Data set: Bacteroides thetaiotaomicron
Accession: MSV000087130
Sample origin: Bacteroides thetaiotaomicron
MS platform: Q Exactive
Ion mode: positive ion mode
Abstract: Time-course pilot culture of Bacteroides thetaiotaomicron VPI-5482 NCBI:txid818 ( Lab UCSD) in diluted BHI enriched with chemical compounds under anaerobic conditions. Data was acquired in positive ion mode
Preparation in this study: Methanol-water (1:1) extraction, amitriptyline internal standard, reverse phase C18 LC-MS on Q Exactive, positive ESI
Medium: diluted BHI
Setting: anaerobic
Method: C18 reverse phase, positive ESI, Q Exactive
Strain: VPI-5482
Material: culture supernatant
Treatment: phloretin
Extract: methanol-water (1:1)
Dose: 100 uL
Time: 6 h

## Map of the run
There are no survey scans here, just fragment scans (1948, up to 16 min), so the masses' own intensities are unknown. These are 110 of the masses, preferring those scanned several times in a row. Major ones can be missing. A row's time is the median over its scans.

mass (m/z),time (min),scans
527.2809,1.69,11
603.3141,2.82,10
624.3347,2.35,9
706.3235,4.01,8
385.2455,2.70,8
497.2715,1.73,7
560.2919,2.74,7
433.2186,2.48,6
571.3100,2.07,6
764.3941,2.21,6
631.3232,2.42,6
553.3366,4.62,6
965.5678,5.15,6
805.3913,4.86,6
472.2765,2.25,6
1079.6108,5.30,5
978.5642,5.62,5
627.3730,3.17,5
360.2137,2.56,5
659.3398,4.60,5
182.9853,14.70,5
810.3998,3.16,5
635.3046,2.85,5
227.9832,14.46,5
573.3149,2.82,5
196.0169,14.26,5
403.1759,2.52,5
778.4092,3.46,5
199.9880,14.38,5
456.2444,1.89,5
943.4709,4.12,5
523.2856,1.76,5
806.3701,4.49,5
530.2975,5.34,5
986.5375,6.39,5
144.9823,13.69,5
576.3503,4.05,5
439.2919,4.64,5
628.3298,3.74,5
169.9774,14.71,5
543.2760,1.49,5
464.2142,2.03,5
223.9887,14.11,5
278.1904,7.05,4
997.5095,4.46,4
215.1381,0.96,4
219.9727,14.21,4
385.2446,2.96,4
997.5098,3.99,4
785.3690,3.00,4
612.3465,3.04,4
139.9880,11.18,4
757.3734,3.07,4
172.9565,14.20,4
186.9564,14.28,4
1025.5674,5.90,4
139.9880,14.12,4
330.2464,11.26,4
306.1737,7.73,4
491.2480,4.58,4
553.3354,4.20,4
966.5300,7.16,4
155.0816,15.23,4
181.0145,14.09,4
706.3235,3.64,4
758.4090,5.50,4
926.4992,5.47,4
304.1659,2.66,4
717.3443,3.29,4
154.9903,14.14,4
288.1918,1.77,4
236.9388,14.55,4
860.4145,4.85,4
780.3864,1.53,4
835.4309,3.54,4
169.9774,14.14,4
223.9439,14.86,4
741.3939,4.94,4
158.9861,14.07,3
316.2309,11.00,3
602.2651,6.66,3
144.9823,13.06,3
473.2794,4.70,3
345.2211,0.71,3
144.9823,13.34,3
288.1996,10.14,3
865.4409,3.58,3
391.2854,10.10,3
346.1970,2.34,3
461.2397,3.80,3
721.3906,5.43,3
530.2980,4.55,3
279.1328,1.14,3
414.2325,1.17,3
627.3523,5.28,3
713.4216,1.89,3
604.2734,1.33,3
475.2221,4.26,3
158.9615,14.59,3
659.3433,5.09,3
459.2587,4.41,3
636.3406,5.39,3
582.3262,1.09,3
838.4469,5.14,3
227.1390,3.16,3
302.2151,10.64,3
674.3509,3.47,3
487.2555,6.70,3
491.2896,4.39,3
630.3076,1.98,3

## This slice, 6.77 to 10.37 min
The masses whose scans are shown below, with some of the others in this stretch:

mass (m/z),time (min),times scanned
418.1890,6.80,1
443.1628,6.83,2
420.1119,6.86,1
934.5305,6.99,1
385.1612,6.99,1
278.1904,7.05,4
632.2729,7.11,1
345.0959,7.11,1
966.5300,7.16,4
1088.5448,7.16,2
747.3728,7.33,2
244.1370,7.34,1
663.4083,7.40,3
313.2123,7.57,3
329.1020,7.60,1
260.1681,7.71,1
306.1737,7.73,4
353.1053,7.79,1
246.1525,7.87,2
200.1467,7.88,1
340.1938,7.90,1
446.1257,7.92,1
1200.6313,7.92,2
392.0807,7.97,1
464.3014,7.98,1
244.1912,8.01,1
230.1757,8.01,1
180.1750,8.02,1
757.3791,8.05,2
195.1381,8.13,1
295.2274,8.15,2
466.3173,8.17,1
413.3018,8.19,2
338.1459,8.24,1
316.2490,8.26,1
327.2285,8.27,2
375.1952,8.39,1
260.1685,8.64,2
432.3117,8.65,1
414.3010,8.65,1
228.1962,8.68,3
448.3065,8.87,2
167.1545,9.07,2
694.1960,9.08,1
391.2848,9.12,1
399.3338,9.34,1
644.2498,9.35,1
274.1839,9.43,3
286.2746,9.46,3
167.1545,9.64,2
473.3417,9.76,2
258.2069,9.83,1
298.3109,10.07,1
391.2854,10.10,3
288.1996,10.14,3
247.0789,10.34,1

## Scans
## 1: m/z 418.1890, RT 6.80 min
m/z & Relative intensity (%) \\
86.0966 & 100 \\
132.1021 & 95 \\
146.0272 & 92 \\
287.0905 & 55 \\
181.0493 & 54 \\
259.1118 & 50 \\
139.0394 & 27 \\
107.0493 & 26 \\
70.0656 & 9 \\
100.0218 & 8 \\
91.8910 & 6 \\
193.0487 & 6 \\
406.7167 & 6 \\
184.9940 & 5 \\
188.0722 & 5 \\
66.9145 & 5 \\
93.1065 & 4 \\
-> Likely formula C22H27NO7 ([M+H]+, ion C22H28NO7+).
Assigned peaks: 287.0905 = C16H15O5+; 259.1118 = C19H15O+; 193.0487 = C10H9O4+; 181.0493 = C9H9O4+; 139.0394 = C7H7O3+; 132.1021 = C6H14NO2+; 107.0493 = C7H7O+; 86.0966 = C5H12N+; 70.0656 = C4H8N+

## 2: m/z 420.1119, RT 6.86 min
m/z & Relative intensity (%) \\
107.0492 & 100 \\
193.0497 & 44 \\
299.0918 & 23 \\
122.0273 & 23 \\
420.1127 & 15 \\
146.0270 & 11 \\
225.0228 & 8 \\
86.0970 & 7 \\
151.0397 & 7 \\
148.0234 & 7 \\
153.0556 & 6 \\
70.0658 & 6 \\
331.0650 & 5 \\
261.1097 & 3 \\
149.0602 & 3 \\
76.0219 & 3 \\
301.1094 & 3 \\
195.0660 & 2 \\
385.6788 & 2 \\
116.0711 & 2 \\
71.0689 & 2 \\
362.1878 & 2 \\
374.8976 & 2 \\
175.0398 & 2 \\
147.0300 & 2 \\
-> Formula candidates: C20H22NO7S+ 0.81. If C20H22NO7S+: peaks explained: 331.0650 C17H15O5S+, 299.0918 C17H15O5+, 225.0228 C10H9O4S+, 193.0497 C10H9O4+, 153.0556 C8H9O3+, 151.0397 C8H7O3+, 148.0234 C4H6NO5+, 146.0270 C5H8NO2S+, 122.0273 C3H8NO2S+, 107.0492 C7H7O+, 86.0970 C5H12N+, 70.0658 C4H8N+.

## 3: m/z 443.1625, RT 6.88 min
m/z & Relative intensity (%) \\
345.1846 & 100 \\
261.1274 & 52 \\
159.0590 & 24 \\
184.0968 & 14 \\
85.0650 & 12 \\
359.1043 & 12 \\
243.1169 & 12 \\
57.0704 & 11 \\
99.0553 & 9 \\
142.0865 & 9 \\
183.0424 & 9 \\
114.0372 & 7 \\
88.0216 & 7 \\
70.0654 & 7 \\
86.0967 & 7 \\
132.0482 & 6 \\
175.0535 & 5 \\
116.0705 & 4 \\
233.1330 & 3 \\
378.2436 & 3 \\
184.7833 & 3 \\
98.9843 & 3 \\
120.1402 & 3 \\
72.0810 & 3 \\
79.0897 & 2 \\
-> Likely formula C16H31N2O8PS ([M+H]+, ion C16H32N2O8PS+).
Assigned peaks: 359.1043 = C11H24N2O7PS+ loss of C5H8O; 345.1846 = C16H29N2O4S+ loss of H3PO4; 261.1274 = C11H21N2O3S+; 184.0968 = C9H14NO3+; 183.0424 = C5H12O5P+; 159.0590 = C6H11N2OS+; 142.0865 = C7H12NO2+; 132.0482 = C5H10NOS+; 114.0372 = C5H8NS+; 99.0553 = C4H7N2O+; 88.0216 = C3H6NS+; 86.0967 = C5H12N+; 85.0650 = C5H9O+; 70.0654 = C4H8N+; 57.0704 = C4H9+

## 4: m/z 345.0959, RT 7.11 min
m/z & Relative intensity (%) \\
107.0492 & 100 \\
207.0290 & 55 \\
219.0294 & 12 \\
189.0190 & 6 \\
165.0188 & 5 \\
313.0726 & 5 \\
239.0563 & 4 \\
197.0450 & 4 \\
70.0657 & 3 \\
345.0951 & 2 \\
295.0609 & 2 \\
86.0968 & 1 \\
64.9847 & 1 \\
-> Likely formula C18H16O7 ([M+H]+, ion C18H17O7+).
Assigned peaks: 345.0951 = precursor; 313.0726 = C17H13O6+ loss of CH4O; 219.0294 = C11H7O5+; 207.0290 = C10H7O5+; 165.0188 = C8H5O4+; 107.0492 = C7H7O+

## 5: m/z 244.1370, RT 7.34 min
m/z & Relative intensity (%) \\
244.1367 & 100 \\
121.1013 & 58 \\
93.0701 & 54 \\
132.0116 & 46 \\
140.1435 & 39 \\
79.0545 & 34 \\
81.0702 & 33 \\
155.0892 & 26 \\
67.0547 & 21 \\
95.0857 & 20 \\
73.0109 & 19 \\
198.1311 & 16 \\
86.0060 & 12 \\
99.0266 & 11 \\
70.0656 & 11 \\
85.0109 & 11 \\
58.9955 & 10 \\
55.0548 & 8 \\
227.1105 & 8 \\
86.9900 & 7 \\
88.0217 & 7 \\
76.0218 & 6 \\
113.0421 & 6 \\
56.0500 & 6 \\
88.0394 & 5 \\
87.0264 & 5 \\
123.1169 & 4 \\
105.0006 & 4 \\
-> Composition C12H22NO2S+; not identified further.
Assigned peaks: 244.1367 = precursor; 227.1105 = C12H19O2S+ loss of NH3; 198.1311 = C11H20NS+ loss of CH2O2; 155.0892 = C9H15S+ loss of C3H7NO2; 140.1435 = C9H18N+; 132.0116 = C4H6NO2S+; 123.1169 = C9H15+; 121.1013 = C9H13+; 113.0421 = C6H9S+; 105.0006 = C3H5O2S+; 99.0266 = C5H7S+; 95.0857 = C7H11+; 93.0701 = C7H9+; 88.0394 = C3H6NO2+; 88.0217 = C3H6NS+; 87.0264 = C4H7S+; 86.9900 = C3H3OS+; 86.0060 = C3H4NS+; 85.0109 = C4H5S+; 81.0702 = C6H9+; 79.0545 = C6H7+; 76.0218 = C2H6NS+; 73.0109 = C3H5S+; 70.0656 = C4H8N+; 67.0547 = C5H7+; 58.9955 = C2H3S+; 56.0500 = C3H6N+; 55.0548 = C4H7+

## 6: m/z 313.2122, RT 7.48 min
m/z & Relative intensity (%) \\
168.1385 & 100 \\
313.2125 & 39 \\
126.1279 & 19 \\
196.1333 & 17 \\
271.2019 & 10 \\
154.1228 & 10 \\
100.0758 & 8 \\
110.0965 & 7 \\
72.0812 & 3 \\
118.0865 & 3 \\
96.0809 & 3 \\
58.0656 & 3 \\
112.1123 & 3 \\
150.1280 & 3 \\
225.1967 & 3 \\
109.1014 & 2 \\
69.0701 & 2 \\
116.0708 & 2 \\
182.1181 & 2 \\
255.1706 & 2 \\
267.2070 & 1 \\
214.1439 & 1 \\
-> Best ion formula, uncertain: C16H29N2O4+.
Assigned peaks: 313.2125 = precursor; 271.2019 = C14H27N2O3+ loss of C2H2O; 196.1333 = C11H18NO2+; 168.1385 = C10H18NO+; 154.1228 = C9H16NO+; 126.1279 = C8H16N+; 110.0965 = C7H12N+; 100.0758 = C5H10NO+

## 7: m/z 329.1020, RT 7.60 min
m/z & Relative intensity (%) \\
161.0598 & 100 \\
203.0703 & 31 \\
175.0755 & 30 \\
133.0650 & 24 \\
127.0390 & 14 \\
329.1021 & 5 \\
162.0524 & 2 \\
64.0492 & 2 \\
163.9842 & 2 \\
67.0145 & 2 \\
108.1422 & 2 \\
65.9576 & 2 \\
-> Composition C18H17O6+; not identified further.
Assigned peaks: 329.1021 = precursor; 203.0703 = C12H11O3+; 175.0755 = C11H11O2+; 161.0598 = C10H9O2+; 133.0650 = C9H9O+; 127.0390 = C6H7O3+

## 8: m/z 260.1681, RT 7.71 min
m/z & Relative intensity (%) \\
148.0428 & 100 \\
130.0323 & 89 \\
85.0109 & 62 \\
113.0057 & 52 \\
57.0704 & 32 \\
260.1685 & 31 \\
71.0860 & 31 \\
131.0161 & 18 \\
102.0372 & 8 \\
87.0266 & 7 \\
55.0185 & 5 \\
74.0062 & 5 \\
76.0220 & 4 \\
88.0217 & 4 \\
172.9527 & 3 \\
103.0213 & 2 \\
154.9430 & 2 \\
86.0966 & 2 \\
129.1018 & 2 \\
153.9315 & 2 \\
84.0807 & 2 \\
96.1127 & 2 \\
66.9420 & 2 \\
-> Likely formula C13H25NO2S ([M+H]+, ion C13H26NO2S+).
Assigned peaks: 260.1685 = precursor; 148.0428 = C5H10NO2S+; 131.0161 = C5H7O2S+; 130.0323 = C5H8NOS+; 113.0057 = C5H5OS+; 102.0372 = C4H8NS+; 87.0266 = C4H7S+; 85.0109 = C4H5S+; 74.0062 = C2H4NS+; 71.0860 = C5H11+; 57.0704 = C4H9+; 55.0185 = C3H3O+

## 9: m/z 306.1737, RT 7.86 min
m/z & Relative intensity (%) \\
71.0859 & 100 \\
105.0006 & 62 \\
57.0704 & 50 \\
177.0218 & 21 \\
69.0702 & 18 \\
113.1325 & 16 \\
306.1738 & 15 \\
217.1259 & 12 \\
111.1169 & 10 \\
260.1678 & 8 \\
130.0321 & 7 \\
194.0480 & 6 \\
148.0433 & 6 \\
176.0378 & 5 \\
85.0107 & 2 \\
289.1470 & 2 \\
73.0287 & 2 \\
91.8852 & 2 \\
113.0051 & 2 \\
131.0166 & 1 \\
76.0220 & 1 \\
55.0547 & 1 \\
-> Composition C14H28NO4S+; not identified further.
Assigned peaks: 306.1738 = precursor; 260.1678 = C13H26NO2S+ loss of CH2O2; 217.1259 = C11H21O2S+ loss of C3H7NO2; 194.0480 = C6H12NO4S+; 177.0218 = C6H9O4S+; 176.0378 = C6H10NO3S+; 148.0433 = C5H10NO2S+; 130.0321 = C5H8NOS+; 113.1325 = C8H17+; 111.1169 = C8H15+; 105.0006 = C3H5O2S+; 71.0859 = C5H11+; 69.0702 = C5H9+; 57.0704 = C4H9+

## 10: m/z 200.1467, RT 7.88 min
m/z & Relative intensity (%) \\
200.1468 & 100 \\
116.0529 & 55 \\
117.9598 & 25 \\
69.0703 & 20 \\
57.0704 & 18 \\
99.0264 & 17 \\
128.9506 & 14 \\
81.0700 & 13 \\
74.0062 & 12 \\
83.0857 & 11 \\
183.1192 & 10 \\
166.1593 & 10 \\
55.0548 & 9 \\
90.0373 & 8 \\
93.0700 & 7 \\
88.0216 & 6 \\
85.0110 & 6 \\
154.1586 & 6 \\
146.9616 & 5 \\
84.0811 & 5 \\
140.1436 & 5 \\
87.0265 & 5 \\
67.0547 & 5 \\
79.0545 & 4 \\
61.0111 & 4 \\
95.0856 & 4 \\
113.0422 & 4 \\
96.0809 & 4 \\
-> Composition C11H22NS+; not identified further.
Assigned peaks: 200.1468 = precursor; 166.1593 = C11H20N+ loss of H2S; 154.1586 = C10H20N+ loss of CH2S; 140.1436 = C9H18N+ loss of C2H4S; 116.0529 = C5H10NS+ loss of C6H12; 113.0422 = C6H9S+ loss of C5H13N; 99.0264 = C5H7S+; 96.0809 = C6H10N+; 95.0856 = C7H11+; 93.0700 = C7H9+; 90.0373 = C3H8NS+; 88.0216 = C3H6NS+; 87.0265 = C4H7S+; 85.0110 = C4H5S+; 84.0811 = C5H10N+; 83.0857 = C6H11+; 81.0700 = C6H9+; 79.0545 = C6H7+; 74.0062 = C2H4NS+; 69.0703 = C5H9+; 67.0547 = C5H7+; 61.0111 = C2H5S+; 57.0704 = C4H9+; 55.0548 = C4H7+

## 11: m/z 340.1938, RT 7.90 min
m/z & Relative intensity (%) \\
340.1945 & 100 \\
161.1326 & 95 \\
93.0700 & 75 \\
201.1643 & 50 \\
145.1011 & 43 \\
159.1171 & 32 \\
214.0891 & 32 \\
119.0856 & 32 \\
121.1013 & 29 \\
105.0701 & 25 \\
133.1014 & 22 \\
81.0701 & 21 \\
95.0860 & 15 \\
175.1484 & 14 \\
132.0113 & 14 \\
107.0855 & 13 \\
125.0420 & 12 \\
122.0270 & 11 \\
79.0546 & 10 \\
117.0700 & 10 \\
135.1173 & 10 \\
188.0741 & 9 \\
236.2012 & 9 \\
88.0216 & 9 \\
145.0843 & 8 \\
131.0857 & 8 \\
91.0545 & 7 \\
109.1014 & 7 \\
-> Composition C18H30NO3S+; not identified further.
Assigned peaks: 340.1945 = precursor; 236.2012 = C15H26NO+; 214.0891 = C10H16NO2S+; 201.1643 = C15H21+; 188.0741 = C8H14NO2S+; 175.1484 = C13H19+; 161.1326 = C12H17+; 159.1171 = C12H15+; 145.1011 = C11H13+; 135.1173 = C10H15+; 133.1014 = C10H13+; 132.0113 = C4H6NO2S+; 131.0857 = C10H11+; 125.0420 = C7H9S+; 122.0270 = C3H8NO2S+; 121.1013 = C9H13+; 119.0856 = C9H11+; 117.0700 = C9H9+; 109.1014 = C8H13+; 107.0855 = C8H11+; 105.0701 = C8H9+; 95.0860 = C7H11+; 93.0700 = C7H9+; 91.0545 = C7H7+; 88.0216 = C3H6NS+; 81.0701 = C6H9+; 79.0546 = C6H7+

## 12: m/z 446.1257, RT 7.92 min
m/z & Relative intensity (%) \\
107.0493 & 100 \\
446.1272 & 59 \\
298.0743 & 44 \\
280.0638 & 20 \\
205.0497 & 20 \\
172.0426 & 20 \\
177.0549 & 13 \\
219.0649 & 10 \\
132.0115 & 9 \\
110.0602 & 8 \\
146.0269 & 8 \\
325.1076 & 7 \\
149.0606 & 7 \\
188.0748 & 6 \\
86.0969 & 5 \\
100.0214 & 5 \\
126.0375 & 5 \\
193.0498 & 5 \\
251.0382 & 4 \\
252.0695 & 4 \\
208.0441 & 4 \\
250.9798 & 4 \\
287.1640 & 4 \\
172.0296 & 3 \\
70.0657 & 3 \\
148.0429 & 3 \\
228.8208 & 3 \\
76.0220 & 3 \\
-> Formula candidates: C20H25NNaO7S+ 0.14. Fragments with one fitting formula: 110.0602 C6H8NO+, 86.0969 C5H12N+.

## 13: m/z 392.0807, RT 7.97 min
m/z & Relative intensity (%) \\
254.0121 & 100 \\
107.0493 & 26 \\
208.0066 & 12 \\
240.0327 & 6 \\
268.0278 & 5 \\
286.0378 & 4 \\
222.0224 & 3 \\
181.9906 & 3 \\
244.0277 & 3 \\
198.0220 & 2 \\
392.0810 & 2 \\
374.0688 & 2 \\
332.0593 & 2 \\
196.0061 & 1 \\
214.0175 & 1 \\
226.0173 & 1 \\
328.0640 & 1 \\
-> Best ion formula, uncertain: C18H18NO7S+.
Assigned peaks: 392.0810 = precursor; 286.0378 = C11H12NO6S+; 268.0278 = C11H10NO5S+; 254.0121 = C10H8NO5S+; 240.0327 = C10H10NO4S+; 208.0066 = C9H6NO3S+; 107.0493 = C7H7O+

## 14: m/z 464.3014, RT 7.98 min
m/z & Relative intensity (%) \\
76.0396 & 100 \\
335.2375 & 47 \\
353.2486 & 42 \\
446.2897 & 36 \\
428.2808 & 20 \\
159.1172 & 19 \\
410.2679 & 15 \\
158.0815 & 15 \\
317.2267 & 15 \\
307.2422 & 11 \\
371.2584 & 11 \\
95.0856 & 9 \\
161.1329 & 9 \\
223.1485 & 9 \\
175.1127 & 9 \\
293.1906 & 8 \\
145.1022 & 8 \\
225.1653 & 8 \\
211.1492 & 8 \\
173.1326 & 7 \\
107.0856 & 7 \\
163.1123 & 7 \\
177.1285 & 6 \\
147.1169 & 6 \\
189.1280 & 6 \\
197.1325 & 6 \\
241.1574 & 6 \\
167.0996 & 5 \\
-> Level 3: related to the [M+H-H2O]+ ion of glycohyocholic acid, CC(CCC(=O)NCC(=O)O)C1CCC2C3C(O)C(O)C4CC(O)CCC4(C)C3CCC12C, with +O (+15.9949 Da). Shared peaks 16, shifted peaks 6. That gives C26H42NO6+. Treat the relationship as a lead only.
Assigned peaks: 446.2897 = C26H40NO5+ loss of H2O; 428.2808 = C26H38NO4+ loss of 2 H2O; 371.2584 = C24H35O3+ loss of C2H7NO3; 353.2486 = C24H33O2+; 335.2375 = C24H31O+; 223.1485 = C17H19+; 211.1492 = C16H19+; 197.1325 = C15H17+; 189.1280 = C13H17O+; 177.1285 = C12H17O+; 175.1127 = C12H15O+; 173.1326 = C13H17+; 163.1123 = C11H15O+; 161.1329 = C12H17+; 159.1172 = C12H15+; 158.0815 = C7H12NO3+; 147.1169 = C11H15+; 145.1022 = C11H13+; 107.0856 = C8H11+; 95.0856 = C7H11+; 76.0396 = C2H6NO2+

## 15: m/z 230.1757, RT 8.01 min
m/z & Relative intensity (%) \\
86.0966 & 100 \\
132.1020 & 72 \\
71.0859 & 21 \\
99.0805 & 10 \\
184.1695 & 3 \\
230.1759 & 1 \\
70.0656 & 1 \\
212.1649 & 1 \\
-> Likely formula C12H23NO3 ([M+H]+, ion C12H24NO3+).
Assigned peaks: 230.1759 = precursor; 132.1020 = C6H14NO2+ loss of C6H10O; 99.0805 = C6H11O+; 86.0966 = C5H12N+; 71.0859 = C5H11+

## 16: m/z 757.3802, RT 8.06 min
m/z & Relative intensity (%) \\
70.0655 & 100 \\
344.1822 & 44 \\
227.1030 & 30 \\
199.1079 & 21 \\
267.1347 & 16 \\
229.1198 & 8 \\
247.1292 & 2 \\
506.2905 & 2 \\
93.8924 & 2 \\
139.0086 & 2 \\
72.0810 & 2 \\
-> Formula only (level 4): C34H56N6O11S, [M+H]+.
Assigned peaks: 344.1822 = C15H26N3O6+; 229.1198 = C11H13N6+; 199.1079 = C9H15N2O3+; 70.0655 = C4H8N+

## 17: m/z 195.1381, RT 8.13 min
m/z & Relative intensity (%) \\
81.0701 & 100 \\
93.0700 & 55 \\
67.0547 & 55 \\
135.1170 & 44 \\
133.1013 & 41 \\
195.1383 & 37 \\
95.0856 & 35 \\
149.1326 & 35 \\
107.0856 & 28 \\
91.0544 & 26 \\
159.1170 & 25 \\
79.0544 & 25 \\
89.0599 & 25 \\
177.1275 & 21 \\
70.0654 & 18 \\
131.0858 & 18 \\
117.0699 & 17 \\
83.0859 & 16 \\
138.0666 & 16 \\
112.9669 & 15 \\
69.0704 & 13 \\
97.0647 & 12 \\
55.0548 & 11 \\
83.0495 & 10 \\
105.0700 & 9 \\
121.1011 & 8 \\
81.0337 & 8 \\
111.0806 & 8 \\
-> The ion is best explained as C12H19O2+.
Assigned peaks: 195.1383 = precursor; 177.1275 = C12H17O+ loss of H2O; 159.1170 = C12H15+ loss of 2 H2O; 149.1326 = C11H17+ loss of CH2O2; 135.1170 = C10H15+ loss of C2H4O2; 133.1013 = C10H13+ loss of C2H6O2; 131.0858 = C10H11+; 121.1011 = C9H13+ loss of C3H6O2; 117.0699 = C9H9+; 111.0806 = C7H11O+ loss of C5H8O; 107.0856 = C8H11+ loss of C4H8O2; 105.0700 = C8H9+ loss of C4H10O2; 97.0647 = C6H9O+ loss of C6H10O; 95.0856 = C7H11+; 93.0700 = C7H9+; 91.0544 = C7H7+; 83.0859 = C6H11+; 83.0495 = C5H7O+; 81.0701 = C6H9+; 81.0337 = C5H5O+; 79.0544 = C6H7+; 69.0704 = C5H9+; 67.0547 = C5H7+; 55.0548 = C4H7+

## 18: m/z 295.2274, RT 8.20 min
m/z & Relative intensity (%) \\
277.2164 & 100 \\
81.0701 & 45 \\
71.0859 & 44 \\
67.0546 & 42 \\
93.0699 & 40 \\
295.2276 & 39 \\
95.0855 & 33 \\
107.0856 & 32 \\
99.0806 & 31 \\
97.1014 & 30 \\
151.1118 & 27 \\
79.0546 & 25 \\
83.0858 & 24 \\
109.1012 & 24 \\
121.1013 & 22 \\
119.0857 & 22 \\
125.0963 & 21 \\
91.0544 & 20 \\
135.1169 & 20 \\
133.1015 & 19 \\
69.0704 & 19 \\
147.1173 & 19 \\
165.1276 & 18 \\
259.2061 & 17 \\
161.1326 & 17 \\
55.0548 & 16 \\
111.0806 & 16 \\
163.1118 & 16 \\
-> Composition C18H31O3+; not identified further.
Assigned peaks: 295.2276 = precursor; 277.2164 = C18H29O2+ loss of H2O; 259.2061 = C18H27O+ loss of 2 H2O; 165.1276 = C11H17O+; 163.1118 = C11H15O+; 161.1326 = C12H17+; 151.1118 = C10H15O+; 147.1173 = C11H15+; 135.1169 = C10H15+; 133.1015 = C10H13+; 125.0963 = C8H13O+; 121.1013 = C9H13+; 119.0857 = C9H11+; 111.0806 = C7H11O+; 109.1012 = C8H13+; 107.0856 = C8H11+; 99.0806 = C6H11O+; 97.1014 = C7H13+; 95.0855 = C7H11+; 93.0699 = C7H9+; 91.0544 = C7H7+; 83.0858 = C6H11+; 81.0701 = C6H9+; 79.0546 = C6H7+; 71.0859 = C5H11+; 69.0704 = C5H9+; 67.0546 = C5H7+; 55.0548 = C4H7+

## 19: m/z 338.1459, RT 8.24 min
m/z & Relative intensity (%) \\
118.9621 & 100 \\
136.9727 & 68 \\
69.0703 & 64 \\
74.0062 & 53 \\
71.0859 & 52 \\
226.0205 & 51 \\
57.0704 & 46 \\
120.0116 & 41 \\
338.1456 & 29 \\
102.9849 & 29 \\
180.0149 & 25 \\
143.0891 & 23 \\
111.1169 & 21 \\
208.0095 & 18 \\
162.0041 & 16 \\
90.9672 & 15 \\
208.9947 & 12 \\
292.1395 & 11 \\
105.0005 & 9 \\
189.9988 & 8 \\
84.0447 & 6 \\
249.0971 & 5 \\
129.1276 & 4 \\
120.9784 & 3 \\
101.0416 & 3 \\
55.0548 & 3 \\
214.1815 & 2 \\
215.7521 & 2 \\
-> Likely formula C14H27NO4S2 ([M+H]+, ion C14H28NO4S2+). Likely class: Carboxylic acids and derivatives.
Assigned peaks: 338.1456 = precursor; 292.1395 = C13H26NO2S2+ loss of CH2O2; 249.0971 = C11H21O2S2+ loss of C3H7NO2; 226.0205 = C6H12NO4S2+; 208.9947 = C6H9O4S2+; 208.0095 = C6H10NO3S2+; 180.0149 = C5H10NO2S2+; 162.0041 = C5H8NOS2+; 143.0891 = C8H15S+; 136.9727 = C3H5O2S2+; 129.1276 = C8H17O+; 120.0116 = C3H6NO2S+; 118.9621 = C3H3OS2+; 111.1169 = C8H15+; 105.0005 = C3H5O2S+; 102.9849 = C3H3O2S+; 90.9672 = C2H3S2+; 84.0447 = C4H6NO+; 74.0062 = C2H4NS+; 71.0859 = C5H11+; 69.0703 = C5H9+; 57.0704 = C4H9+
Ranked candidates for C14H27NO4S2 [M+H]+: CCCCC(CC)COC(=O)CCSSCC(N)C(=O)O (in silico) (5%); CCCCCCCCOC(=O)CCSSCC(N)C(=O)O (in silico) (5%); not listed (90%)

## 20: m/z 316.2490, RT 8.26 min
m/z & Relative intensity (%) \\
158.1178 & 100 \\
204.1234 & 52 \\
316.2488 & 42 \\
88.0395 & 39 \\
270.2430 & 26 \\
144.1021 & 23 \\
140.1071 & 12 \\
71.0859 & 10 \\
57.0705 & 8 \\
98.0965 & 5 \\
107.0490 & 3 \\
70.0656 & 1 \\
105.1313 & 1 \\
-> Composition C17H34NO4+; not identified further.
Assigned peaks: 316.2488 = precursor; 270.2430 = C16H32NO2+ loss of CH2O2; 204.1234 = C9H18NO4+; 158.1178 = C8H16NO2+; 144.1021 = C7H14NO2+; 140.1071 = C8H14NO+; 98.0965 = C6H12N+; 88.0395 = C3H6NO2+; 71.0859 = C5H11+; 57.0705 = C4H9+

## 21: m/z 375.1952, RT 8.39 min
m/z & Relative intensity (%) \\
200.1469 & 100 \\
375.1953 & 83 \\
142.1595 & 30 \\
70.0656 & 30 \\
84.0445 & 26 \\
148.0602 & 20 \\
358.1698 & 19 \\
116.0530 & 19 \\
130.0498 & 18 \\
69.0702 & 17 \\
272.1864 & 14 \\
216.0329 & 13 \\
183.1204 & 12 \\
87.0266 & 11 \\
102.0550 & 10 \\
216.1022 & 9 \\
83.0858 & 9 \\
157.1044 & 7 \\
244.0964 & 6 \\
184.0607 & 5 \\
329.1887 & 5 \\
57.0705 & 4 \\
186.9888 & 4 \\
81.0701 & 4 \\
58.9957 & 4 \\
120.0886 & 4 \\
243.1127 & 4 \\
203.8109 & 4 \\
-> Likely formula C17H30N2O5S ([M+H]+, ion C17H31N2O5S+).
Assigned peaks: 375.1953 = precursor; 358.1698 = C17H28NO5S+ loss of NH3; 329.1887 = C16H29N2O3S+ loss of CH2O2; 272.1864 = C14H26NO4+; 216.0329 = C8H10NO4S+; 200.1469 = C11H22NS+; 184.0607 = C8H10NO4+; 183.1204 = C11H19S+; 157.1044 = C9H17S+; 148.0602 = C5H10NO4+; 142.1595 = C9H20N+; 130.0498 = C5H8NO3+; 116.0530 = C5H10NS+; 102.0550 = C4H8NO2+; 87.0266 = C4H7S+; 84.0445 = C4H6NO+; 83.0858 = C6H11+; 70.0656 = C4H8N+; 69.0702 = C5H9+; 57.0705 = C4H9+

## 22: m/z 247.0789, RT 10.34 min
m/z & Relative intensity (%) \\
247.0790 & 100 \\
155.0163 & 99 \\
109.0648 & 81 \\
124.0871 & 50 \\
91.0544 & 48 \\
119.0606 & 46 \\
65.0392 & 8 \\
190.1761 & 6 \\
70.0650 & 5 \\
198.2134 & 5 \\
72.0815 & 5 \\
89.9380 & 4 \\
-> Likely 1-methyl-4-(4-methylphenyl)sulfonylbenzene, Cc1ccc(S(=O)(=O)c2ccc(C)cc2)cc1 (C14H14O2S, [M+H]+).
Assigned peaks: 247.0790 = precursor; 155.0163 = C7H7O2S+ (piece *S(=O)(=O)c1ccc(C)cc1); 109.0648 = C7H9O+; 91.0544 = C7H7+ (piece *c1ccc(C)cc1); 65.0392 = C5H5+
Ranked candidates for C14H14O2S [M+H]+: 1-methyl-4-(4-methylphenyl)sulfonylbenzene, Cc1ccc(S(=O)(=O)c2ccc(C)cc2)cc1 (73%); not listed (27%)

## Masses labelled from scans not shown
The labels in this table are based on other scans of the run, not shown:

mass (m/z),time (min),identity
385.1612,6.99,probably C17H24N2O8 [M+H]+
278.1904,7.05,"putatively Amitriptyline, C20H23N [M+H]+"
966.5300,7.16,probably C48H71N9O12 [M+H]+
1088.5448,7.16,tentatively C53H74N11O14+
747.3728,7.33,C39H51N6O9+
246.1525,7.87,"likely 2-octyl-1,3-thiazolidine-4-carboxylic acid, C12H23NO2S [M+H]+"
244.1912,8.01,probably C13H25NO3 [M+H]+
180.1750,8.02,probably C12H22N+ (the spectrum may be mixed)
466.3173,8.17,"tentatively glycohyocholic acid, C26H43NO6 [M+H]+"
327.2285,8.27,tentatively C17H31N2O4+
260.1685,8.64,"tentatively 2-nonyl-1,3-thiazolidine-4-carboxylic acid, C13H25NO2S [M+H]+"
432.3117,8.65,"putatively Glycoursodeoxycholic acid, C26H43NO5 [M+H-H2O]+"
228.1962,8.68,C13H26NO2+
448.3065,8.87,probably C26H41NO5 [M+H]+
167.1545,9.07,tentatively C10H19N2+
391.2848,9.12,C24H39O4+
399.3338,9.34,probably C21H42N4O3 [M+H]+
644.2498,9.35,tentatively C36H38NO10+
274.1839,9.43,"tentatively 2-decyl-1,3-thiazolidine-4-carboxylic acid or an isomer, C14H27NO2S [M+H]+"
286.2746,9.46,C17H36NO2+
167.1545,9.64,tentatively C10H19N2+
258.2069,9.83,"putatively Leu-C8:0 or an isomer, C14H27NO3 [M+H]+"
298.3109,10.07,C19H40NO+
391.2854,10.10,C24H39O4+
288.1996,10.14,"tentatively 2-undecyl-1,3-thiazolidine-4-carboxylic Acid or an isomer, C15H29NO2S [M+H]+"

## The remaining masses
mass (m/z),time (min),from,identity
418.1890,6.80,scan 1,probably C22H27NO7 [M+H]+
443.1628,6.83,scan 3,probably C16H31N2O8PS [M+H]+
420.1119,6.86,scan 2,unknown
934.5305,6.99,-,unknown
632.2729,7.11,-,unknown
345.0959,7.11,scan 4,probably C18H16O7 [M+H]+
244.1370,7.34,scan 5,C12H22NO2S+
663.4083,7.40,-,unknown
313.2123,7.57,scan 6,tentatively C16H29N2O4+
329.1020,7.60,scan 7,C18H17O6+
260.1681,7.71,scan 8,probably C13H25NO2S [M+H]+
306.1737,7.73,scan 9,C14H28NO4S+
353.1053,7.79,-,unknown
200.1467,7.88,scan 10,C11H22NS+
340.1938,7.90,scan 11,C18H30NO3S+
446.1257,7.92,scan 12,unknown
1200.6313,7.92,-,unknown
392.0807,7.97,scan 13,tentatively C18H18NO7S+
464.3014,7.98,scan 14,C26H42NO6+
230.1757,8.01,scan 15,probably C12H23NO3 [M+H]+
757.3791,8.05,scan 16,probably C34H56N6O11S [M+H]+
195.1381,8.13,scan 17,C12H19O2+
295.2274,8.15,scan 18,C18H31O3+
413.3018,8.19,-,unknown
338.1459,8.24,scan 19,probably C14H27NO4S2 [M+H]+
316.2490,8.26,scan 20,C17H34NO4+
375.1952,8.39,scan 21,probably C17H30N2O5S [M+H]+
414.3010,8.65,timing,probably [M+H-2H2O]+ of the molecule that gives 432.3117 (putatively Glycoursodeoxycholic acid)
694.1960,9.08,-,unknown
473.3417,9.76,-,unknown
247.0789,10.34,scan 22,"likely 1-methyl-4-(4-methylphenyl)sulfonylbenzene, C14H14O2S [M+H]+, usually a lab contaminant"

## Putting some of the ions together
- At 8.65 min, 2 masses probably come from one molecule, putatively Glycoursodeoxycholic acid (C26H43NO5): 432.3117 [M+H-H2O]+ and 414.3010 [M+H-2H2O]+.